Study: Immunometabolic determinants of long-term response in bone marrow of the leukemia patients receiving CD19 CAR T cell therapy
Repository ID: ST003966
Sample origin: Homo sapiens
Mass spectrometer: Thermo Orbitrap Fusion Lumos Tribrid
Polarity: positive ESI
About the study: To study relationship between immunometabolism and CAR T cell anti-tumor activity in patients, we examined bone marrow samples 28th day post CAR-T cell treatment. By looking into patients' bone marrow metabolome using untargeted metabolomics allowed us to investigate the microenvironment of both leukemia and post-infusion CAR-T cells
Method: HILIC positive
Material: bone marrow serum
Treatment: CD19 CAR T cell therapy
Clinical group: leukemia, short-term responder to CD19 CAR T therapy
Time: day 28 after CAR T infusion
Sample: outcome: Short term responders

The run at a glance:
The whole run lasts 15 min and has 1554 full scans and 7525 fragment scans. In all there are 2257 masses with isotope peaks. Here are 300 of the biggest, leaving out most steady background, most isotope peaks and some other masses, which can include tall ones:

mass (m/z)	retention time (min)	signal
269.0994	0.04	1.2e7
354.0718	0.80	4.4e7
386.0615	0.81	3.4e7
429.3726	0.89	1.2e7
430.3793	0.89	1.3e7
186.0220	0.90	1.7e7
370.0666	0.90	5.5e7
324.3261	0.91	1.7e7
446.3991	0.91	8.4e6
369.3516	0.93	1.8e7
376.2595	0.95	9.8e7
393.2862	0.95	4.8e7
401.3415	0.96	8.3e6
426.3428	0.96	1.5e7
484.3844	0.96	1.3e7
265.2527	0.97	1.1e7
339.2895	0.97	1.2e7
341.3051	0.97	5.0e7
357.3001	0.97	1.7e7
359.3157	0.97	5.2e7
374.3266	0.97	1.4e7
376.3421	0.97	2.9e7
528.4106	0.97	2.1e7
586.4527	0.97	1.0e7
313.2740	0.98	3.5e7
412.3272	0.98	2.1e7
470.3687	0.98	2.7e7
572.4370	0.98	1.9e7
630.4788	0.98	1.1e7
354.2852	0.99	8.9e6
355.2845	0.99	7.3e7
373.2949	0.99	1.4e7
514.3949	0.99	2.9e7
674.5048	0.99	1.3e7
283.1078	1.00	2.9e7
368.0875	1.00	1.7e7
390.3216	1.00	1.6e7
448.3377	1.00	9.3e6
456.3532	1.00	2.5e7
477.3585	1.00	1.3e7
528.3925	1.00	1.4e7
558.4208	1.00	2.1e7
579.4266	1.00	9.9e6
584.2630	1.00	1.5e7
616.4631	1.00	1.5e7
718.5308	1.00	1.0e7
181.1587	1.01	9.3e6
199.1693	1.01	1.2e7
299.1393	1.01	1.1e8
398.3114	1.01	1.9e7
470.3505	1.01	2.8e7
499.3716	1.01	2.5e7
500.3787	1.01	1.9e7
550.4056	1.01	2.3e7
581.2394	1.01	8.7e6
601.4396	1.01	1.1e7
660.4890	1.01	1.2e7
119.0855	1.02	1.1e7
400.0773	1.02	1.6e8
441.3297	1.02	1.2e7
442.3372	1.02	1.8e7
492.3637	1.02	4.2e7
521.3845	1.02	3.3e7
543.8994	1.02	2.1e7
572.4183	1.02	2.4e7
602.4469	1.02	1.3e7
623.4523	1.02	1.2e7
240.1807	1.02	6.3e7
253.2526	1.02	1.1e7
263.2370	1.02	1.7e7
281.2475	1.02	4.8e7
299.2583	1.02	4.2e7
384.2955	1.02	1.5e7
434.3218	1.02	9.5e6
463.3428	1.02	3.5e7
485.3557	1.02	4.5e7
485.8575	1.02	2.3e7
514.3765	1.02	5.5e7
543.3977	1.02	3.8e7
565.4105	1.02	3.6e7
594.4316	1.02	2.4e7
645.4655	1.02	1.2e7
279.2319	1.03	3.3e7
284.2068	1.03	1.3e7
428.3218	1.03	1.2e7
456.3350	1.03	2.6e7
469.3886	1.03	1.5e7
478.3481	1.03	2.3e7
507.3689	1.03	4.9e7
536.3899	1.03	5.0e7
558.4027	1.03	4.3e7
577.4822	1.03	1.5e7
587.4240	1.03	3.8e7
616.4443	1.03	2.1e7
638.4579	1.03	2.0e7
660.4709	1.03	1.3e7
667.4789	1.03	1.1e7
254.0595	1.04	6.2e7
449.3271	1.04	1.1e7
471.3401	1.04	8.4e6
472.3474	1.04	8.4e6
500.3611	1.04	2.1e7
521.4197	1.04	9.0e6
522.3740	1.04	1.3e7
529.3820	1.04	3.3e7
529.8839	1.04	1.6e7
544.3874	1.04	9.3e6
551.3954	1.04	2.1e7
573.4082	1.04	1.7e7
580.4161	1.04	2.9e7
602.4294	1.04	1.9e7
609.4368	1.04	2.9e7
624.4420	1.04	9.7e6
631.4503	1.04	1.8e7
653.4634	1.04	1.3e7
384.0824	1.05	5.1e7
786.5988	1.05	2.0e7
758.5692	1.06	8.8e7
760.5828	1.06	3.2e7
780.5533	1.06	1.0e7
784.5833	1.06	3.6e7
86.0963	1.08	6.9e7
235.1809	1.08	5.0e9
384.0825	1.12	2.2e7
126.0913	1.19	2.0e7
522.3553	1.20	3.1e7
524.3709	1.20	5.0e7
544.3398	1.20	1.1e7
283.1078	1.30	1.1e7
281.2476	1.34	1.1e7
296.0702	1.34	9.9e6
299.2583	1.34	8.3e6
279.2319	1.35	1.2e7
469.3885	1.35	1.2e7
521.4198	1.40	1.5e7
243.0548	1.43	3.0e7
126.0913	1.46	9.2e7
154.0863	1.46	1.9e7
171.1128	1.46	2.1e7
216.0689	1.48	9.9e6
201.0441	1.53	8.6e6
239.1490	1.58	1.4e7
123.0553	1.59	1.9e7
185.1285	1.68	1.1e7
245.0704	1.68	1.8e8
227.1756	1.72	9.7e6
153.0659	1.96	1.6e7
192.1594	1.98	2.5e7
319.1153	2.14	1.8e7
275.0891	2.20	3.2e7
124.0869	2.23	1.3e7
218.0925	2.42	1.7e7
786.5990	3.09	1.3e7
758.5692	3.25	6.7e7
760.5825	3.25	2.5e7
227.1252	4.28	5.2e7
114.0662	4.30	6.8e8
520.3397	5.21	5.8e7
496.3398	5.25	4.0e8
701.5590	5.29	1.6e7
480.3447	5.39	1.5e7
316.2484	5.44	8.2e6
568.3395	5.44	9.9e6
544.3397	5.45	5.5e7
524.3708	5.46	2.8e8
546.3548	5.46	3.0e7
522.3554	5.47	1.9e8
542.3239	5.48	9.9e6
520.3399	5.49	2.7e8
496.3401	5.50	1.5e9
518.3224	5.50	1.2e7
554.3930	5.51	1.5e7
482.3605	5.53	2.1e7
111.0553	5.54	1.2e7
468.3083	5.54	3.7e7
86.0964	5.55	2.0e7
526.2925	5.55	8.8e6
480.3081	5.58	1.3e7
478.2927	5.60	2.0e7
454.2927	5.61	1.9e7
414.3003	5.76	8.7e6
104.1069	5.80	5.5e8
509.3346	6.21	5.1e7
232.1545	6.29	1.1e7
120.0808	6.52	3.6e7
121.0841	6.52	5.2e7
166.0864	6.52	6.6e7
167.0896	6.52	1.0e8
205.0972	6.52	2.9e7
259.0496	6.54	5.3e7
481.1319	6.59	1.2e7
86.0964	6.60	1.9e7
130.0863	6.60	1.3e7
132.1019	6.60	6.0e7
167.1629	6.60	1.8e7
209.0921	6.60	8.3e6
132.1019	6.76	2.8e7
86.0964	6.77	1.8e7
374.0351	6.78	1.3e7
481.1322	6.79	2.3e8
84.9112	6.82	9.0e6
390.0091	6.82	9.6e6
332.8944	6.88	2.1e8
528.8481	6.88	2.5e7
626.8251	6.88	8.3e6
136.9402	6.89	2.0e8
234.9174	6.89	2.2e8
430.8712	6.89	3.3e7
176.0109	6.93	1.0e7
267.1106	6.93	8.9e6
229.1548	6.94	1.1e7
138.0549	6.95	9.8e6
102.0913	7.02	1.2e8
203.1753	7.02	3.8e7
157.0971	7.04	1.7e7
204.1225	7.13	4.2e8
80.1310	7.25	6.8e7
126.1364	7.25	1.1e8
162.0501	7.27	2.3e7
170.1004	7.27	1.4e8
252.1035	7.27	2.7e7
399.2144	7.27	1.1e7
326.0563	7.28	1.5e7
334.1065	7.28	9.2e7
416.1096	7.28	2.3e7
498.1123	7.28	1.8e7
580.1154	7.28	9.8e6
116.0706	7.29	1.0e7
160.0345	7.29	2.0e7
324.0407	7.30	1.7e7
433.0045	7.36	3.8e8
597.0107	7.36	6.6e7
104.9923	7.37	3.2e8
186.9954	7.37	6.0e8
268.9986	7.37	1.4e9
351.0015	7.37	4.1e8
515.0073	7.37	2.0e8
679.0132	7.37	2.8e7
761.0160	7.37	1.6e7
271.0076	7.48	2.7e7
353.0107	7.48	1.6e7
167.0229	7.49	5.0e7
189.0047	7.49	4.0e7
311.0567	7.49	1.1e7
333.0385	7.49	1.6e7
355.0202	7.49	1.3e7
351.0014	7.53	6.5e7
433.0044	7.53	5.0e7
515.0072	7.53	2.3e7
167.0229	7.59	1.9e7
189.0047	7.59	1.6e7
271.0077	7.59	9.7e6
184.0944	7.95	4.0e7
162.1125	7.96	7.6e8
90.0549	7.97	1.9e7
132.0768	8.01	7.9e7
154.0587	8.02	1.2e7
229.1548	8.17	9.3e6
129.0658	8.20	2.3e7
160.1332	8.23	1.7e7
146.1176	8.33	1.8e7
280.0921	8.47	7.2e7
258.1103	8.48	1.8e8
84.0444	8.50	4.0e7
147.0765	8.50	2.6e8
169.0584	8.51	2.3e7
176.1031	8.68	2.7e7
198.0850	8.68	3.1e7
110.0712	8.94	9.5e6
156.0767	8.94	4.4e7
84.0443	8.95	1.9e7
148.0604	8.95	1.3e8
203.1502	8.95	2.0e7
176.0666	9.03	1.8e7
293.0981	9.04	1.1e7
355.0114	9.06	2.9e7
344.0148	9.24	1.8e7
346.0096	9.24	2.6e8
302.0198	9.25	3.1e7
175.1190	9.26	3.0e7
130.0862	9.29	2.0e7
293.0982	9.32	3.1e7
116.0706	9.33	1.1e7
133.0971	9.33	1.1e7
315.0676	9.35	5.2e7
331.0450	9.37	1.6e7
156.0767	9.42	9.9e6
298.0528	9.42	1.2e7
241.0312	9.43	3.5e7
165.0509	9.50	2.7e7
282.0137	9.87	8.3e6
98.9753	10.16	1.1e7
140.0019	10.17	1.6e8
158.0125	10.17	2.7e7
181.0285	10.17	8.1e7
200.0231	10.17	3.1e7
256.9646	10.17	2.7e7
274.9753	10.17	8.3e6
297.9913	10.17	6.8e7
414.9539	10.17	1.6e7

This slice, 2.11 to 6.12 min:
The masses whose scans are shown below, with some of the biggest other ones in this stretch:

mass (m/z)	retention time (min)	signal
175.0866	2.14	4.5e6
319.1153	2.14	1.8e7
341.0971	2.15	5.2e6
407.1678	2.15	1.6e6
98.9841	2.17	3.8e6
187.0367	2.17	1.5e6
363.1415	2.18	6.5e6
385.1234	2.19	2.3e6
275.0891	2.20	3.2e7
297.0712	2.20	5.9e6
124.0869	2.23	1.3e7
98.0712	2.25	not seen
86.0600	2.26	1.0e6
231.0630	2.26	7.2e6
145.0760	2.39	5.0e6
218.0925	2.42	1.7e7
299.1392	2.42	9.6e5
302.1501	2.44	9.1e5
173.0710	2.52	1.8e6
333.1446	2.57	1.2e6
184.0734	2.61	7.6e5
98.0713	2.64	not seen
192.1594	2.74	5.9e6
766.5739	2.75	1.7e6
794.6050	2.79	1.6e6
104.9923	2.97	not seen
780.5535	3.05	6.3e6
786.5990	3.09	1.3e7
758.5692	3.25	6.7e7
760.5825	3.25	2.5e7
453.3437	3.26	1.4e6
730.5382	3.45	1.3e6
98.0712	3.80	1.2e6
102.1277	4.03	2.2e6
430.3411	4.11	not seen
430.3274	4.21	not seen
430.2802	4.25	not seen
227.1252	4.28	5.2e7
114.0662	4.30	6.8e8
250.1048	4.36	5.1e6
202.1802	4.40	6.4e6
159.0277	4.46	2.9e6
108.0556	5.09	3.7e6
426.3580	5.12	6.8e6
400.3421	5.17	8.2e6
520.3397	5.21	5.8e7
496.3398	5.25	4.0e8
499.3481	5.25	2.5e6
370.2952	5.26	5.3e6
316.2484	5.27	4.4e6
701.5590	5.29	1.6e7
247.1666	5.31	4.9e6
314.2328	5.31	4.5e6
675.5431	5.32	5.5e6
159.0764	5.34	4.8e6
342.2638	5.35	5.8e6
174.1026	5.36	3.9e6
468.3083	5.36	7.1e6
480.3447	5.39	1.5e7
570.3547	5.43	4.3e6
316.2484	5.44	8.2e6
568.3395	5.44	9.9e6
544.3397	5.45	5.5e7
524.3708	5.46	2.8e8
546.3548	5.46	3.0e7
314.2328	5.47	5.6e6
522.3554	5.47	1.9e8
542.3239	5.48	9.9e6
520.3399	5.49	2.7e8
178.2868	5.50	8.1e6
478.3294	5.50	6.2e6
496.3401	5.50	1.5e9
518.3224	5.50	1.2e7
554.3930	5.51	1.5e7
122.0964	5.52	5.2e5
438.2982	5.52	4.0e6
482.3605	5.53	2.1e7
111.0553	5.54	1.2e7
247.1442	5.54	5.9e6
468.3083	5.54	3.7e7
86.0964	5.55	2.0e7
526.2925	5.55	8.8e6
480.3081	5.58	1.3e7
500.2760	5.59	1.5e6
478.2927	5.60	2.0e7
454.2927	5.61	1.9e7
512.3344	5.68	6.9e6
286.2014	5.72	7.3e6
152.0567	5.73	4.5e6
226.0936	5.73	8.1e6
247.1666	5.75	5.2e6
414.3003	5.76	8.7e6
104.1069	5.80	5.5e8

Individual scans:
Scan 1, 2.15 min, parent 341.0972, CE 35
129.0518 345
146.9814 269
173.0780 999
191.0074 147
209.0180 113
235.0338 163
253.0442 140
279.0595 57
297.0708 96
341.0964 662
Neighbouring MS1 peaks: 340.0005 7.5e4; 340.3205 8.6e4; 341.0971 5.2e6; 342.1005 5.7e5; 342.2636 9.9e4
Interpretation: Likely formula C10H23O9P ([M+Na]+, ion C10H23NaO9P+). Estimated probability 0.84. Likely class: Organic phosphoric acids and derivatives. This ion alone may not settle the call.
Assigned peaks:
  129.0518 C4H10NaO3+
  146.9814 C2H5NaO4P+
  173.0780 C6H14NaO4+
  191.0074 C4H9NaO5P+
  209.0180 C4H11NaO6P+
  235.0338 C6H13NaO6P+
  253.0442 C6H15NaO7P+ (loss of C4H8O2)
  279.0595 C8H17NaO7P+ (loss of C2H6O2)
  297.0708 C8H19NaO8P+ (loss of C2H4O)
  341.0964 precursor

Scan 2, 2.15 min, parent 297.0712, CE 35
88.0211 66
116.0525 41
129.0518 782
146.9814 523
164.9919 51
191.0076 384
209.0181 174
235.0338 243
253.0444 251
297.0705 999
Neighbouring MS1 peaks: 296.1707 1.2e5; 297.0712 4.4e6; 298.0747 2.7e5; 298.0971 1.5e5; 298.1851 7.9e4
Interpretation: Likely formula C8H19O8P ([M+Na]+, ion C8H19NaO8P+). Estimated probability 0.98. Likely class: Organic phosphoric acids and derivatives.
Structure candidates for C8H19O8P [M+Na]+, most likely first:
  O=P(O)(OCCOCCO)OCCOCCO (in silico): 0.19
  other: 0.81
Assigned peaks:
  129.0518 C4H10NaO3+
  146.9814 C2H5NaO4P+
  164.9919 C2H7NaO5P+
  191.0076 C4H9NaO5P+
  209.0181 C4H11NaO6P+ (loss of C4H8O2)
  235.0338 C6H13NaO6P+ (loss of C2H6O2)
  253.0444 C6H15NaO7P+ (loss of C2H4O)
  297.0705 precursor

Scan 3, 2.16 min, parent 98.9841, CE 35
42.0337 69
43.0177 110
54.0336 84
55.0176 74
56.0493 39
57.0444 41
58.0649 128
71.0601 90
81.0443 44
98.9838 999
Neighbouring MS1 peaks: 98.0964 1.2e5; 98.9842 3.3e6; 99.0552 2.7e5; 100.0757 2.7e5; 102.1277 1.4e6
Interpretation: Ion formula probably H4O4P+. May be an in-source fragment.

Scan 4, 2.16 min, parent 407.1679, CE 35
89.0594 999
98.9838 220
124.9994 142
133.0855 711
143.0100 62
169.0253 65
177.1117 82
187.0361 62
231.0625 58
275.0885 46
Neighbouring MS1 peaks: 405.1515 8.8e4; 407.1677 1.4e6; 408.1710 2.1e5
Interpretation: Likely formula C14H31O11P ([M+H]+, ion C14H32O11P+). Estimated probability 0.96. Likely class: Organic phosphoric acids and derivatives.
Structure candidates for C14H31O11P [M+H]+, most likely first:
  O=P(O)(O)OCCOCCOCCOCCOCCOCCOCCO (in silico): 0.20
  other: 0.80
Assigned peaks:
  89.0594 C4H9O2+
  98.9838 H4O4P+
  124.9994 C2H6O4P+
  133.0855 C6H13O3+
  143.0100 C2H8O5P+
  169.0253 C4H10O5P+
  177.1117 C8H17O4+
  187.0361 C4H12O6P+
  231.0625 C6H16O7P+
  275.0885 C8H20O8P+

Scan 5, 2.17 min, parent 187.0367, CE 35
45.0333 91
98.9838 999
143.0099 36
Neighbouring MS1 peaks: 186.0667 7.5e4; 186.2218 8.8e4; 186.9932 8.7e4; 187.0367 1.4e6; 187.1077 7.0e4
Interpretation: Ion formula probably C4H12O6P+. Estimated probability 0.72.
Assigned peaks:
  45.0333 C2H5O+
  98.9838 H4O4P+ (loss of C4H8O2)

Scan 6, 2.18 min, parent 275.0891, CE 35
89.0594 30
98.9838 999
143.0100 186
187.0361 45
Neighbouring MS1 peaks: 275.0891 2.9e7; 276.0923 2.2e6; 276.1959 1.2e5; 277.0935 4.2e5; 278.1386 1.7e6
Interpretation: Elutes with scan 2, and the two masses fit one molecule, C8H19O8P, as [M+Na]+ there and [M+H]+ here. That would make the ion C8H20O8P+.
Structure candidates for C8H19O8P [M+H]+, most likely first:
  O=P(O)(OCCOCCO)OCCOCCO (in silico): 0.08
  O=P(OCCO)(OCCO)OCCOCCO (in silico): 0.08
  other: 0.84
Assigned peaks:
  98.9838 H4O4P+
  143.0100 C2H8O5P+
  187.0361 C4H12O6P+ (loss of C4H8O2)

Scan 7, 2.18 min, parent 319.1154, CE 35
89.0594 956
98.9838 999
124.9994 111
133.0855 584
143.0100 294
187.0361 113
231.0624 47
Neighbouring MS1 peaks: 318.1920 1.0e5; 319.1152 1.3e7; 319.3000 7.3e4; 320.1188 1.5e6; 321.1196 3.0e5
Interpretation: Appears at about the same time as scan 1, and together they fit one molecule, C10H23O9P, as [M+Na]+ there and [M+H]+ here. The ion is then C10H24O9P+.
Structure candidates for C10H23O9P [M+H]+, most likely first:
  O=P(OCCO)(OCCO)OCCOCCOCCO (in silico): 0.11
  O=P(O)(OCCOCCO)OCCOCCOCCO (in silico): 0.05
  O=P(OCCO)(OCCOCCO)OCCOCCO (in silico): 0.03
  O=P(O)(O)OCCOCCOCCOCCOCCO (in silico): 0.03
  other: 0.78
Assigned peaks:
  89.0594 C4H9O2+
  98.9838 H4O4P+
  124.9994 C2H6O4P+
  133.0855 C6H13O3+
  143.0100 C2H8O5P+
  187.0361 C4H12O6P+
  231.0624 C6H16O7P+ (loss of C4H8O2)

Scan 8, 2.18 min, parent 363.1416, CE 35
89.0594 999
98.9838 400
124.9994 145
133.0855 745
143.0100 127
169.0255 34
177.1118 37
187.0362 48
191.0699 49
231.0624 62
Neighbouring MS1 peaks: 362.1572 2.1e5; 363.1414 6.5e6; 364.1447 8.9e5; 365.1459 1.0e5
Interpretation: Tentatively bis[2-[2-(2-hydroxyethoxy)ethoxy]ethyl] hydrogen phosphate, O=P(O)(OCCOCCOCCO)OCCOCCOCCO or a related isomer (C12H27O10P, [M+H]+). Estimated probability 0.52. Likely class: Organic phosphoric acids and derivatives.
Structure candidates for C12H27O10P [M+H]+, most likely first:
  bis[2-[2-(2-hydroxyethoxy)ethoxy]ethyl] hydrogen phosphate, O=P(O)(OCCOCCOCCO)OCCOCCOCCO: 0.38
  hexaethylene glycol monophosphate, O=P(O)(O)OCCOCCOCCOCCOCCOCCO: 0.15
  tris[2-(2-hydroxyethoxy)ethyl] phosphate, O=P(OCCOCCO)(OCCOCCO)OCCOCCO: 0.14
  other: 0.33
Assigned peaks:
  89.0594 C4H9O2+
  98.9838 H4O4P+
  124.9994 C2H6O4P+
  133.0855 C6H13O3+
  143.0100 C2H8O5P+
  187.0362 C4H12O6P+
  191.0699 C11H11O3+
  231.0624 C6H16O7P+

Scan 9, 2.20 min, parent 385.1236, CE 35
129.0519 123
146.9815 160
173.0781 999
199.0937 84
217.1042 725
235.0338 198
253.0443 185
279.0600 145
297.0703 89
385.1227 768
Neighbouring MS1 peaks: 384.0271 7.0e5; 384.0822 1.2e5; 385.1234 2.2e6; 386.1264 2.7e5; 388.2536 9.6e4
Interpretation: Elutes with scan 8, and the two masses fit one molecule, C12H27O10P, as [M+H]+ there and [M+Na]+ here. From this scan alone: Tentatively hexaethylene glycol monophosphate, O=P(O)(O)OCCOCCOCCOCCOCCOCCO or a related isomer (C12H27O10P, [M+Na]+). Estimated probability 0.51. Likely class: Organic phosphoric acids and derivatives.
Assigned peaks:
  129.0519 C4H10NaO3+
  146.9815 C2H5NaO4P+
  173.0781 C6H14NaO4+
  199.0937 C8H16NaO4+
  217.1042 C8H18NaO5+
  235.0338 C6H13NaO6P+
  253.0443 C6H15NaO7P+
  279.0600 C8H17NaO7P+
  297.0703 C8H19NaO8P+ (loss of C4H8O2)
  385.1227 precursor

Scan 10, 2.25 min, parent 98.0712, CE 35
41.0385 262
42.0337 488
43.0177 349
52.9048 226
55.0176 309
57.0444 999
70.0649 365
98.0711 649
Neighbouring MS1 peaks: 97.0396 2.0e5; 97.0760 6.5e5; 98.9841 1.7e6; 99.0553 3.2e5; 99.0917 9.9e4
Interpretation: Tentative formulas, best first: C4H8N3+ 0.48. Fragments with one fitting formula: 70.0649 C4H8N+, 57.0444 C2H5N2+, 55.0176 C3H3O+, 43.0177 C2H3O+, 42.0337 C2H4N+, 41.0385 C3H5+. Commonly read as 70.0649 (proline immonium), though other structures fit.

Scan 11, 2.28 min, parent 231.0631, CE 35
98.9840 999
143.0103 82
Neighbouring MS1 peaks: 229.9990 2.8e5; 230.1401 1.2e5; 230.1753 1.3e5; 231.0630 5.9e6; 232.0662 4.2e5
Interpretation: Likely formula C6H15O7P ([M+H]+, ion C6H16O7P+). Estimated probability 0.97. Likely class: Organic phosphoric acids and derivatives.
Structure candidates for C6H15O7P [M+H]+, most likely first:
  tris(2-hydroxyethyl) phosphate, O=P(OCCO)(OCCO)OCCO: 0.46
  other: 0.54
Assigned peaks:
  98.9840 H4O4P+
  143.0103 C2H8O5P+ (loss of C4H8O2)

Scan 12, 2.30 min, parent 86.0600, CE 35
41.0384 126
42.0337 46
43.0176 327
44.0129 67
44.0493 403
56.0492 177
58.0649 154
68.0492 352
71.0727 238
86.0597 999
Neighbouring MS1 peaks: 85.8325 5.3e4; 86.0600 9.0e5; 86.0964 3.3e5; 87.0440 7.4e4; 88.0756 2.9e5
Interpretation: Likely formula C4H7NO ([M+H]+, ion C4H8NO+). Estimated probability 0.97.
Assigned peaks:
  41.0384 C3H5+ (loss of CH3NO)
  42.0337 C2H4N+ (loss of C2H4O)
  43.0176 C2H3O+ (loss of C2H5N)
  44.0129 CH2NO+ (loss of C3H6)
  44.0493 C2H6N+ (loss of C2H2O)
  56.0492 C3H6N+ (loss of CH2O)
  58.0649 C3H8N+ (loss of CO)
  68.0492 C4H6N+ (loss of H2O)
  86.0597 precursor

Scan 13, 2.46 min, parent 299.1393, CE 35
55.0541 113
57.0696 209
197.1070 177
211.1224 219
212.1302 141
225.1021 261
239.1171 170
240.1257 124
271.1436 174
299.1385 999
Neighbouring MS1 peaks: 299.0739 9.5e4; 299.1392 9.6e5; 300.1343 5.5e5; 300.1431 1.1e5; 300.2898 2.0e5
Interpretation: Ion formula probably C17H19N2O3+. Estimated probability 0.79.
Assigned peaks:
  55.0541 C4H7+
  57.0696 C4H9+
  197.1070 C13H13N2+
  211.1224 C14H15N2+ (loss of C3H4O3)
  212.1302 C14H16N2+•
  225.1021 C14H13N2O+ (loss of C3H6O2)
  239.1171 C15H15N2O+ (loss of C2H4O2)
  240.1257 C15H16N2O+•
  271.1436 C16H19N2O2+ (loss of CO)
  299.1385 precursor

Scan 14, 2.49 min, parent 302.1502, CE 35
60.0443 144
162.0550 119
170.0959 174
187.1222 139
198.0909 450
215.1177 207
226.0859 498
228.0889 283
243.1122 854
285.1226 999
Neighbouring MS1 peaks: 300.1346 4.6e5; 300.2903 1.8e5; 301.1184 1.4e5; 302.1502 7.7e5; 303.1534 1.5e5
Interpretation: C16H20N3O3+ fits the precursor's mass; [M+H]+ of C16H19N3O3. Structure not assigned.
Assigned peaks:
  60.0443 C2H6NO+
  162.0550 C9H8NO2+
  170.0959 C12H12N+
  187.1222 C12H15N2+
  198.0909 C13H12NO+
  215.1177 C13H15N2O+ (loss of C3H5NO2)
  226.0859 C14H12NO2+ (loss of C2H8N2O)
  228.0889 C13H12N2O2+•
  243.1122 C14H15N2O2+ (loss of C2H5NO)
  285.1226 C16H17N2O3+ (loss of NH3)

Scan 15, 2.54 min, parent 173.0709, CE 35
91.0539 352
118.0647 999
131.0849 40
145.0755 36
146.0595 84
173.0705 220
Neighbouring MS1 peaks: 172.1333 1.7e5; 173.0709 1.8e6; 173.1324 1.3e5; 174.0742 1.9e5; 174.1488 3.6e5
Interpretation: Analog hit: 4-Hydroxyquinazoline | O=c1nc[nH]c2ccccc12 | [M+H]+ | delta +26.0157 | +C2H2. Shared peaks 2, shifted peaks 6. That gives C10H8N2O ([M+H]+). The link is tentative.
Assigned peaks:
  91.0539 C7H7+ (loss of C3H2N2O)
  118.0647 C8H8N+ (loss of C2HNO)
  145.0755 C9H9N2+ (loss of CO)
  146.0595 C9H8NO+ (loss of HCN)
  173.0705 precursor

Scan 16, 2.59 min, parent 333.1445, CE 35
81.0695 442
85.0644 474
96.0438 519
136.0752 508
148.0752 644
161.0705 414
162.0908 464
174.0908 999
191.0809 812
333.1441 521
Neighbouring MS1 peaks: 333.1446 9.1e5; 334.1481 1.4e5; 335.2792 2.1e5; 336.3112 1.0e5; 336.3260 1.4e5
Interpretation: C17H21N2O5+ fits the precursor's mass; [M+H]+ of C17H20N2O5. Structure not assigned.
Assigned peaks:
  81.0695 C6H9+
  85.0644 C5H9O+
  96.0438 C5H6NO+
  136.0752 C8H10NO+
  148.0752 C9H10NO+
  161.0705 C9H9N2O+
  162.0908 C10H12NO+
  174.0908 C11H12NO+
  191.0809 C10H11N2O2+
  333.1441 precursor

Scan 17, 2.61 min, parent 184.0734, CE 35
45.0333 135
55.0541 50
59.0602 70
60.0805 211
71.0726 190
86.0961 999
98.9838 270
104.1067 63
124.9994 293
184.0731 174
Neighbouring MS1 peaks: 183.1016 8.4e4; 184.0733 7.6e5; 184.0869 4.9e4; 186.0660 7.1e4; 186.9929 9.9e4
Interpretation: C5H14NO4P, [M+H]+: Phosphocholine or an isomer (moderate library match). C[N+](C)(C)CCOP(=O)([O-])O. Compound class: Organonitrogen compounds.
Assigned peaks:
  45.0333 C2H5O+
  60.0805 C3H10N+
  86.0961 C5H12N+ (loss of H3PO4)
  98.9838 H4O4P+ (loss of C5H11N)
  104.1067 C5H14NO+ (loss of HPO3)
  124.9994 C2H6O4P+ (loss of C3H9N)
  184.0731 precursor

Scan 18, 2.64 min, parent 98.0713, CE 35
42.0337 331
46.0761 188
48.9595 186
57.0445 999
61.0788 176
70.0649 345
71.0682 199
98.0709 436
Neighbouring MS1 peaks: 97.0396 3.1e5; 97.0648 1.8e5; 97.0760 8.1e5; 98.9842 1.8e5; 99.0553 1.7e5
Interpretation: Tentative formulas, best first: C4H8N3+ 0.55. If right, neutral C4H7N3, [M+H]+. If C4H8N3+: fragments: 57.0445 C2H5N2+, 42.0337 C2H4N+.

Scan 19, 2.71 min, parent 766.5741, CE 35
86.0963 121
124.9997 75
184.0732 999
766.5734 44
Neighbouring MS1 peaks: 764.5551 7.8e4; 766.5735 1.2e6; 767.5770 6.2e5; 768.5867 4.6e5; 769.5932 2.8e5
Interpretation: [M+H]+ of PC O-36:5, C44H80NO7P (rule-based lipid annotation).
Assigned peaks:
  86.0963 C5H12N+
  124.9997 C2H6O4P+
  184.0732 C5H15NO4P+
  766.5734 precursor

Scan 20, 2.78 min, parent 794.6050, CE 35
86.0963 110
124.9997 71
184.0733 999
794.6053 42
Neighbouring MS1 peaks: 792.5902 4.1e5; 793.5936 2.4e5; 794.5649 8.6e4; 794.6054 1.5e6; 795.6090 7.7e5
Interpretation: Likely formula C46H84NO7P ([M+H]+, ion C46H85NO7P+). Estimated probability 0.96. Likely class: Glycerophospholipids.
Assigned peaks:
  86.0963 C5H12N+
  124.9997 C2H6O4P+
  184.0733 C5H15NO4P+
  794.6053 precursor

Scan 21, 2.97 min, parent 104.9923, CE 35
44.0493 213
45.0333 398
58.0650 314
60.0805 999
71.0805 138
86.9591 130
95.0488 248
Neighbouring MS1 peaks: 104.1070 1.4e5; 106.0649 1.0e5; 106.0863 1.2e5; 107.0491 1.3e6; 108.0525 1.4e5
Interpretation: Unassigned.

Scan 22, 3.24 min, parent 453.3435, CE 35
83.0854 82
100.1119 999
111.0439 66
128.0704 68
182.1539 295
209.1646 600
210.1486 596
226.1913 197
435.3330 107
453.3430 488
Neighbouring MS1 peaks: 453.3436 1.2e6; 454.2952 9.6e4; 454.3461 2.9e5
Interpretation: Ion formula C24H45N4O4+; adduct and structure open. Estimated probability 1.00. Likely class: Lactams.
Assigned peaks:
  83.0854 C6H11+
  100.1119 C6H14N+
  111.0439 C6H7O2+
  128.0704 C6H10NO2+
  182.1539 C11H20NO+
  209.1646 C12H21N2O+
  210.1486 C12H20NO2+
  226.1913 C12H24N3O+
  453.3430 precursor

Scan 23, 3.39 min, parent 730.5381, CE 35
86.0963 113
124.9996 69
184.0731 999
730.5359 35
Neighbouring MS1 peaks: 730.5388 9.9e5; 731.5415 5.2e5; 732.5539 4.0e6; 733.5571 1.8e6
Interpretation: Ion formula C40H77NO8P+; adduct and structure open. Estimated probability 1.00. Likely class: Glycerophospholipids.
Assigned peaks:
  86.0963 C5H12N+
  124.9996 C2H6O4P+
  184.0731 C5H15NO4P+
  730.5359 precursor

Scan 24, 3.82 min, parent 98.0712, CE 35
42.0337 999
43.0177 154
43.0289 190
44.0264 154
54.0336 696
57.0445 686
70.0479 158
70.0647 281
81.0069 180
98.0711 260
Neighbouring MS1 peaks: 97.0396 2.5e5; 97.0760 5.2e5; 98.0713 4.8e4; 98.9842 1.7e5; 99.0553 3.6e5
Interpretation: Tentative formulas, best first: C4H8N3+ 0.76. If right, neutral C4H7N3, [M+H]+. If C4H8N3+: assigned ions: 57.0445 C2H5N2+, 54.0336 C3H4N+, 42.0337 C2H4N+. The spectrum may be mixed.

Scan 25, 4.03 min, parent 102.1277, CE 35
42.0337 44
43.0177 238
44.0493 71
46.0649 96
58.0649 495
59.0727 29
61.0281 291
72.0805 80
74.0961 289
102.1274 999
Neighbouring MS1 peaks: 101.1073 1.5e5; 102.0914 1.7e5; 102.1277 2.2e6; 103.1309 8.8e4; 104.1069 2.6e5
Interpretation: Likely formula C6H15N ([M+H]+, ion C6H16N+). Estimated probability 0.90. Likely class: Organonitrogen compounds.
Structure candidates for C6H15N [M+H]+, most likely first:
  Triethylamine, CCN(CC)CC: 0.62
  other: 0.38
Assigned peaks:
  44.0493 C2H6N+ (loss of C4H10)
  46.0649 C2H8N+ (loss of C4H8)
  58.0649 C3H8N+ (loss of C3H8)
  72.0805 C4H10N+ (loss of C2H6)
  74.0961 C4H12N+ (loss of C2H4)
  102.1274 precursor

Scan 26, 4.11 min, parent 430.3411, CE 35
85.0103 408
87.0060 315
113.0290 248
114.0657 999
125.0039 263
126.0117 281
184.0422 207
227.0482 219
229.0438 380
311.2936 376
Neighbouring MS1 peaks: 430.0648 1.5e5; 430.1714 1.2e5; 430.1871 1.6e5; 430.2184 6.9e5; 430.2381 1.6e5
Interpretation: Fragments with one fitting formula: 114.0657 C4H8N3O+.

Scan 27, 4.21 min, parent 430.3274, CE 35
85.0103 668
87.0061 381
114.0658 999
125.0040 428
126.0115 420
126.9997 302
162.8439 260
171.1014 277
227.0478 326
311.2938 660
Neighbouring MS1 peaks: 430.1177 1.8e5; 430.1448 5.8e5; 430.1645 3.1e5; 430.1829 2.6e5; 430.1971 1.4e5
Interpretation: Fragments with one fitting formula: 171.1014 C9H15O3+, 114.0658 C4H8N3O+.

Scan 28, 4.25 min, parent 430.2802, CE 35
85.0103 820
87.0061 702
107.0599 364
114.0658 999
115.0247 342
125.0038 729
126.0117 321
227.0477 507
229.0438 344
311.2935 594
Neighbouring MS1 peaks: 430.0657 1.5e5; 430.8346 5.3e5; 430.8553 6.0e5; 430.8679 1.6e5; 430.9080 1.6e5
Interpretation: Fragments with one fitting formula: 114.0658 C4H8N3O+, 107.0599 C6H7N2+.

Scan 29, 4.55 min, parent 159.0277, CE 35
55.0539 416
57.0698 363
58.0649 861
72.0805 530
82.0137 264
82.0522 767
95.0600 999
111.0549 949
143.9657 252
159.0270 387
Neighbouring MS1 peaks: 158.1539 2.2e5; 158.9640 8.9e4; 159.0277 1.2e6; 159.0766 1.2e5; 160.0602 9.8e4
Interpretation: Ion formula C5H4N4NaO+; adduct and structure open. This ion alone may not settle the call. Some main peaks are unassigned, so the spectrum may be mixed.

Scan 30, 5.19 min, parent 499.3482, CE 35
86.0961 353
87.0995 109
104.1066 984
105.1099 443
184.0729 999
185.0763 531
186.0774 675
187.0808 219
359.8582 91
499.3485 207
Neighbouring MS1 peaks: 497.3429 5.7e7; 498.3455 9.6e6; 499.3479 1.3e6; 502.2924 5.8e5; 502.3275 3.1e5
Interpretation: Fragments with one fitting formula: 104.1066 C5H14NO+, 86.0961 C5H12N+. Commonly read as 104.1066 (choline), though other structures fit.

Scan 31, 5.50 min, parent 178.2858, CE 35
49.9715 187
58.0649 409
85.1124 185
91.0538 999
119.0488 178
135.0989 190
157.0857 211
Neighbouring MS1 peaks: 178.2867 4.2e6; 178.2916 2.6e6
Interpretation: No annotation.

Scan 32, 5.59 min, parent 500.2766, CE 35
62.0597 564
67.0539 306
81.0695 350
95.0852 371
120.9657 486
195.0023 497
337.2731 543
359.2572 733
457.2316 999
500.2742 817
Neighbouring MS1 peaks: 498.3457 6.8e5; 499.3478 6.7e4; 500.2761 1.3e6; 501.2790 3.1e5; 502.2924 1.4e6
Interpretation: Ion formula probably C25H43NO7P+. Estimated probability 0.51.
Assigned peaks:
  62.0597 C2H8NO+
  67.0539 C5H7+
  81.0695 C6H9+
  95.0852 C7H11+
  337.2731 C21H37O3+
  359.2572 C23H35O3+
  500.2742 precursor

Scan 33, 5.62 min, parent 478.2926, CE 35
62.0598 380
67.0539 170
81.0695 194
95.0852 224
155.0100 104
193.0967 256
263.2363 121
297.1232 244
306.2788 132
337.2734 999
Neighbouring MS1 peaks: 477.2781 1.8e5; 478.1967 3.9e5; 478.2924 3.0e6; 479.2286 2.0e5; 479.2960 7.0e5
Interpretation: [M+H]+ of LPE 18:2, C23H44NO7P (rule-based lipid annotation).
Assigned peaks:
  62.0598 C2H8NO+
  67.0539 C5H7+
  81.0695 C6H9+
  95.0852 C7H11+
  155.0100 C3H8O5P+
  263.2363 C18H31O+
  306.2788 C20H36NO+
  337.2734 C21H37O3+

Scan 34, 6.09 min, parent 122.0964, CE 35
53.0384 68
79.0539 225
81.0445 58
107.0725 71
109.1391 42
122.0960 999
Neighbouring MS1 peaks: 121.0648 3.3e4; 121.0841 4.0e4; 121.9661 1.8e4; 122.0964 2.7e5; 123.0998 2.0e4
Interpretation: Likely formula C8H11N ([M+H]+, ion C8H12N+). Estimated probability 0.87.
Assigned peaks:
  53.0384 C4H5+ (loss of C4H7N)
  79.0539 C6H7+ (loss of C2H5N)
  107.0725 C7H9N+•
  122.0960 precursor

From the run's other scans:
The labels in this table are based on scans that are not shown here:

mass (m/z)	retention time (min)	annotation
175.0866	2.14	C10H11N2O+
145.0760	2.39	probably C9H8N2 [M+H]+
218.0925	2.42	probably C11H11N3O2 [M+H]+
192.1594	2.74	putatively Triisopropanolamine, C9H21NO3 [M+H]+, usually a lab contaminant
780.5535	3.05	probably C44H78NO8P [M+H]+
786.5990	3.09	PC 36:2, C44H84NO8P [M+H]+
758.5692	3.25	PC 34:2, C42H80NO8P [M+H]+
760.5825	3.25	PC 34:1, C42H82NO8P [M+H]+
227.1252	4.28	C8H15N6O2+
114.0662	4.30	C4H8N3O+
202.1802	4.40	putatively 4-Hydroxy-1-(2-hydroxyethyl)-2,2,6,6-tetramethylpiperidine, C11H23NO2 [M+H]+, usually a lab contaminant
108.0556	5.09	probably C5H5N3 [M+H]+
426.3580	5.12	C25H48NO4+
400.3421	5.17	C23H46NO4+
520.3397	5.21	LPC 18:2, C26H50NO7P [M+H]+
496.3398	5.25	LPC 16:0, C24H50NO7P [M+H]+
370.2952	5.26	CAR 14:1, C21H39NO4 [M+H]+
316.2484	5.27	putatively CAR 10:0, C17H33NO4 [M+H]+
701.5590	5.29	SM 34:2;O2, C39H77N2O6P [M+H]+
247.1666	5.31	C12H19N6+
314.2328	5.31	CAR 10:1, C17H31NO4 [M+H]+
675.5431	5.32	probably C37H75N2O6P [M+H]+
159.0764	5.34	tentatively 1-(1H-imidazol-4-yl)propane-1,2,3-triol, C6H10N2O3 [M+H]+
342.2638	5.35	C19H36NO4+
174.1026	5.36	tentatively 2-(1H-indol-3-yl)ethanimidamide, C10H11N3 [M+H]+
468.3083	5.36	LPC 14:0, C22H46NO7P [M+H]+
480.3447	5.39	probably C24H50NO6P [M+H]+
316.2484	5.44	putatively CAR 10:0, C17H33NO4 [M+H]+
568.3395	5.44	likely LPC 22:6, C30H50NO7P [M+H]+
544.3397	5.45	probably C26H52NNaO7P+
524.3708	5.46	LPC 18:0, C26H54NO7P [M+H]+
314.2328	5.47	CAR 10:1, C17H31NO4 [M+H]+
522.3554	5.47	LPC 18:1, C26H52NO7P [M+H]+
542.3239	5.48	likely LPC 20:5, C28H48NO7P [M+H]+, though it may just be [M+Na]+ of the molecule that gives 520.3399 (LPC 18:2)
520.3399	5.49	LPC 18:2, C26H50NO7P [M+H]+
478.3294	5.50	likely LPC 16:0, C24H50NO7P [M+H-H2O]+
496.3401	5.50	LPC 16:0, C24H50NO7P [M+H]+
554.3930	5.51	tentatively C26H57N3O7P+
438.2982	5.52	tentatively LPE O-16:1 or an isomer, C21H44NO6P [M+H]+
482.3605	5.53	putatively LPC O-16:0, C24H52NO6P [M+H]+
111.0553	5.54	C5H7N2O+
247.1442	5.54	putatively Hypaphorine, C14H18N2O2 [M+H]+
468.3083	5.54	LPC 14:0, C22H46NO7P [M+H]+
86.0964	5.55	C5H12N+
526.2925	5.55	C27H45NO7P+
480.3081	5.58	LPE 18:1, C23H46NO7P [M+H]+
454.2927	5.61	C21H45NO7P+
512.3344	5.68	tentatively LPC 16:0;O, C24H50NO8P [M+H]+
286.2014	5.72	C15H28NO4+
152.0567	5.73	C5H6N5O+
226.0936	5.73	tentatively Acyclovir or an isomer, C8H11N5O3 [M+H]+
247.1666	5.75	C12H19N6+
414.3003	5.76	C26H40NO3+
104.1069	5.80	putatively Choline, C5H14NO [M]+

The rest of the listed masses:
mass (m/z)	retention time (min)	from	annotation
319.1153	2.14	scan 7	probably C10H23O9P [M+H]+, in a PEG-type series, so probably a contaminant
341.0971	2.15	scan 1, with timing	probably [M+Na]+ of the molecule that gives 319.1153 (C10H23O9P), in a PEG-type series, so probably a contaminant
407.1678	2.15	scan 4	probably C14H31O11P [M+H]+, in a PEG-type series, so probably a contaminant
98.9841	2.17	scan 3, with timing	H4O4P+, probably an in-source fragment of the molecule that gives 363.1415 (C12H27O10P), usually a lab contaminant
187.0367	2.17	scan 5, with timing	C4H12O6P+, probably an in-source fragment of the molecule that gives 319.1153 (C10H23O9P), in a PEG-type series, so probably a contaminant
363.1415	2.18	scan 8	tentatively bis[2-[2-(2-hydroxyethoxy)ethoxy]ethyl] hydrogen phosphate or an isomer, C12H27O10P [M+H]+, usually a lab contaminant
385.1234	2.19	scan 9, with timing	tentatively hexaethylene glycol monophosphate or an isomer, C12H27O10P [M+Na]+, usually a lab contaminant, though it may just be [M+Na]+ of the molecule that gives 363.1415 (C12H27O10P), usually a lab contaminant
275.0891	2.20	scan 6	probably C8H19O8P [M+H]+, in a PEG-type series, so probably a contaminant
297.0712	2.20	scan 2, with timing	probably [M+Na]+ of the molecule that gives 275.0891 (C8H19O8P), in a PEG-type series, so probably a contaminant
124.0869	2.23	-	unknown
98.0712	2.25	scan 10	unknown
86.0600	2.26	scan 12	probably C4H7NO [M+H]+
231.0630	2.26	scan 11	probably C6H15O7P [M+H]+, in a PEG-type series, so probably a contaminant
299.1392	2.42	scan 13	tentatively C17H19N2O3+
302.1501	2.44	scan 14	probably C16H19N3O3 [M+H]+
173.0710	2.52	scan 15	probably C10H8N2O [M+H]+
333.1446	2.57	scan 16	probably C17H20N2O5 [M+H]+
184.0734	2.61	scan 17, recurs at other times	tentatively Phosphocholine or an isomer, C5H14NO4P [M+H]+ (perhaps background, or a peak's tail)
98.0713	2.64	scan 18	unknown
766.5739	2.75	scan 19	PC O-36:5, C44H80NO7P [M+H]+
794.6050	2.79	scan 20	probably C46H84NO7P [M+H]+
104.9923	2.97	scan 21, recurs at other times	unknown (perhaps background, or a peak's tail)
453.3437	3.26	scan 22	C24H45N4O4+
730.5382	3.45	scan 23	C40H77NO8P+
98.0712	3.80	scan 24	unknown
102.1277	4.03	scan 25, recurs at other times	probably C6H15N [M+H]+ (perhaps background, or a peak's tail)
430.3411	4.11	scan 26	unknown
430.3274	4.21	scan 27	unknown
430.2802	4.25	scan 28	unknown
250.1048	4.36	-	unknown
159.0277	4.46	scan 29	probably C5H4N4NaO+ (the spectrum may be mixed)
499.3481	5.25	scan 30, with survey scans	probably an isotope peak of 496.3398
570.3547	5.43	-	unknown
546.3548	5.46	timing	probably [M+Na]+ of the molecule that gives 524.3708 (LPC 18:0)
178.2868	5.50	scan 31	unknown
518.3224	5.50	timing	probably [M+Na]+ of the molecule that gives 496.3401 (LPC 16:0)
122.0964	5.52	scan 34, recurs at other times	probably C8H11N [M+H]+ (perhaps background, or a peak's tail)
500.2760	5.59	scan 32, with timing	tentatively C25H43NO7P+, though it may just be [M+Na]+ of the molecule that gives 478.2927 (LPE 18:2)
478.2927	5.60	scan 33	LPE 18:2, C23H44NO7P [M+H]+

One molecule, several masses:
- At 2.14 min, 3 masses probably come from one molecule, C10H23O9P, in a PEG-type series, so probably a contaminant: 319.1153 [M+H]+, 341.0971 [M+Na]+ and 187.0367 fragment.
- At 2.18 min, 2 masses probably come from one molecule, tentatively bis[2-[2-(2-hydroxyethoxy)ethoxy]ethyl] hydrogen phosphate or an isomer (C12H27O10P), usually a lab contaminant: 363.1415 [M+H]+ and 98.9841 fragment.
- At 2.20 min, 2 masses probably come from one molecule, C8H19O8P, in a PEG-type series, so probably a contaminant: 275.0891 [M+H]+ and 297.0712 [M+Na]+.
- At 5.46 min, 2 masses probably come from one molecule, LPC 18:0 (C26H54NO7P): 524.3708 [M+H]+ and 546.3548 [M+Na]+.
- At 5.50 min, 2 masses probably come from one molecule, LPC 16:0 (C24H50NO7P): 496.3401 [M+H]+ and 518.3224 [M+Na]+.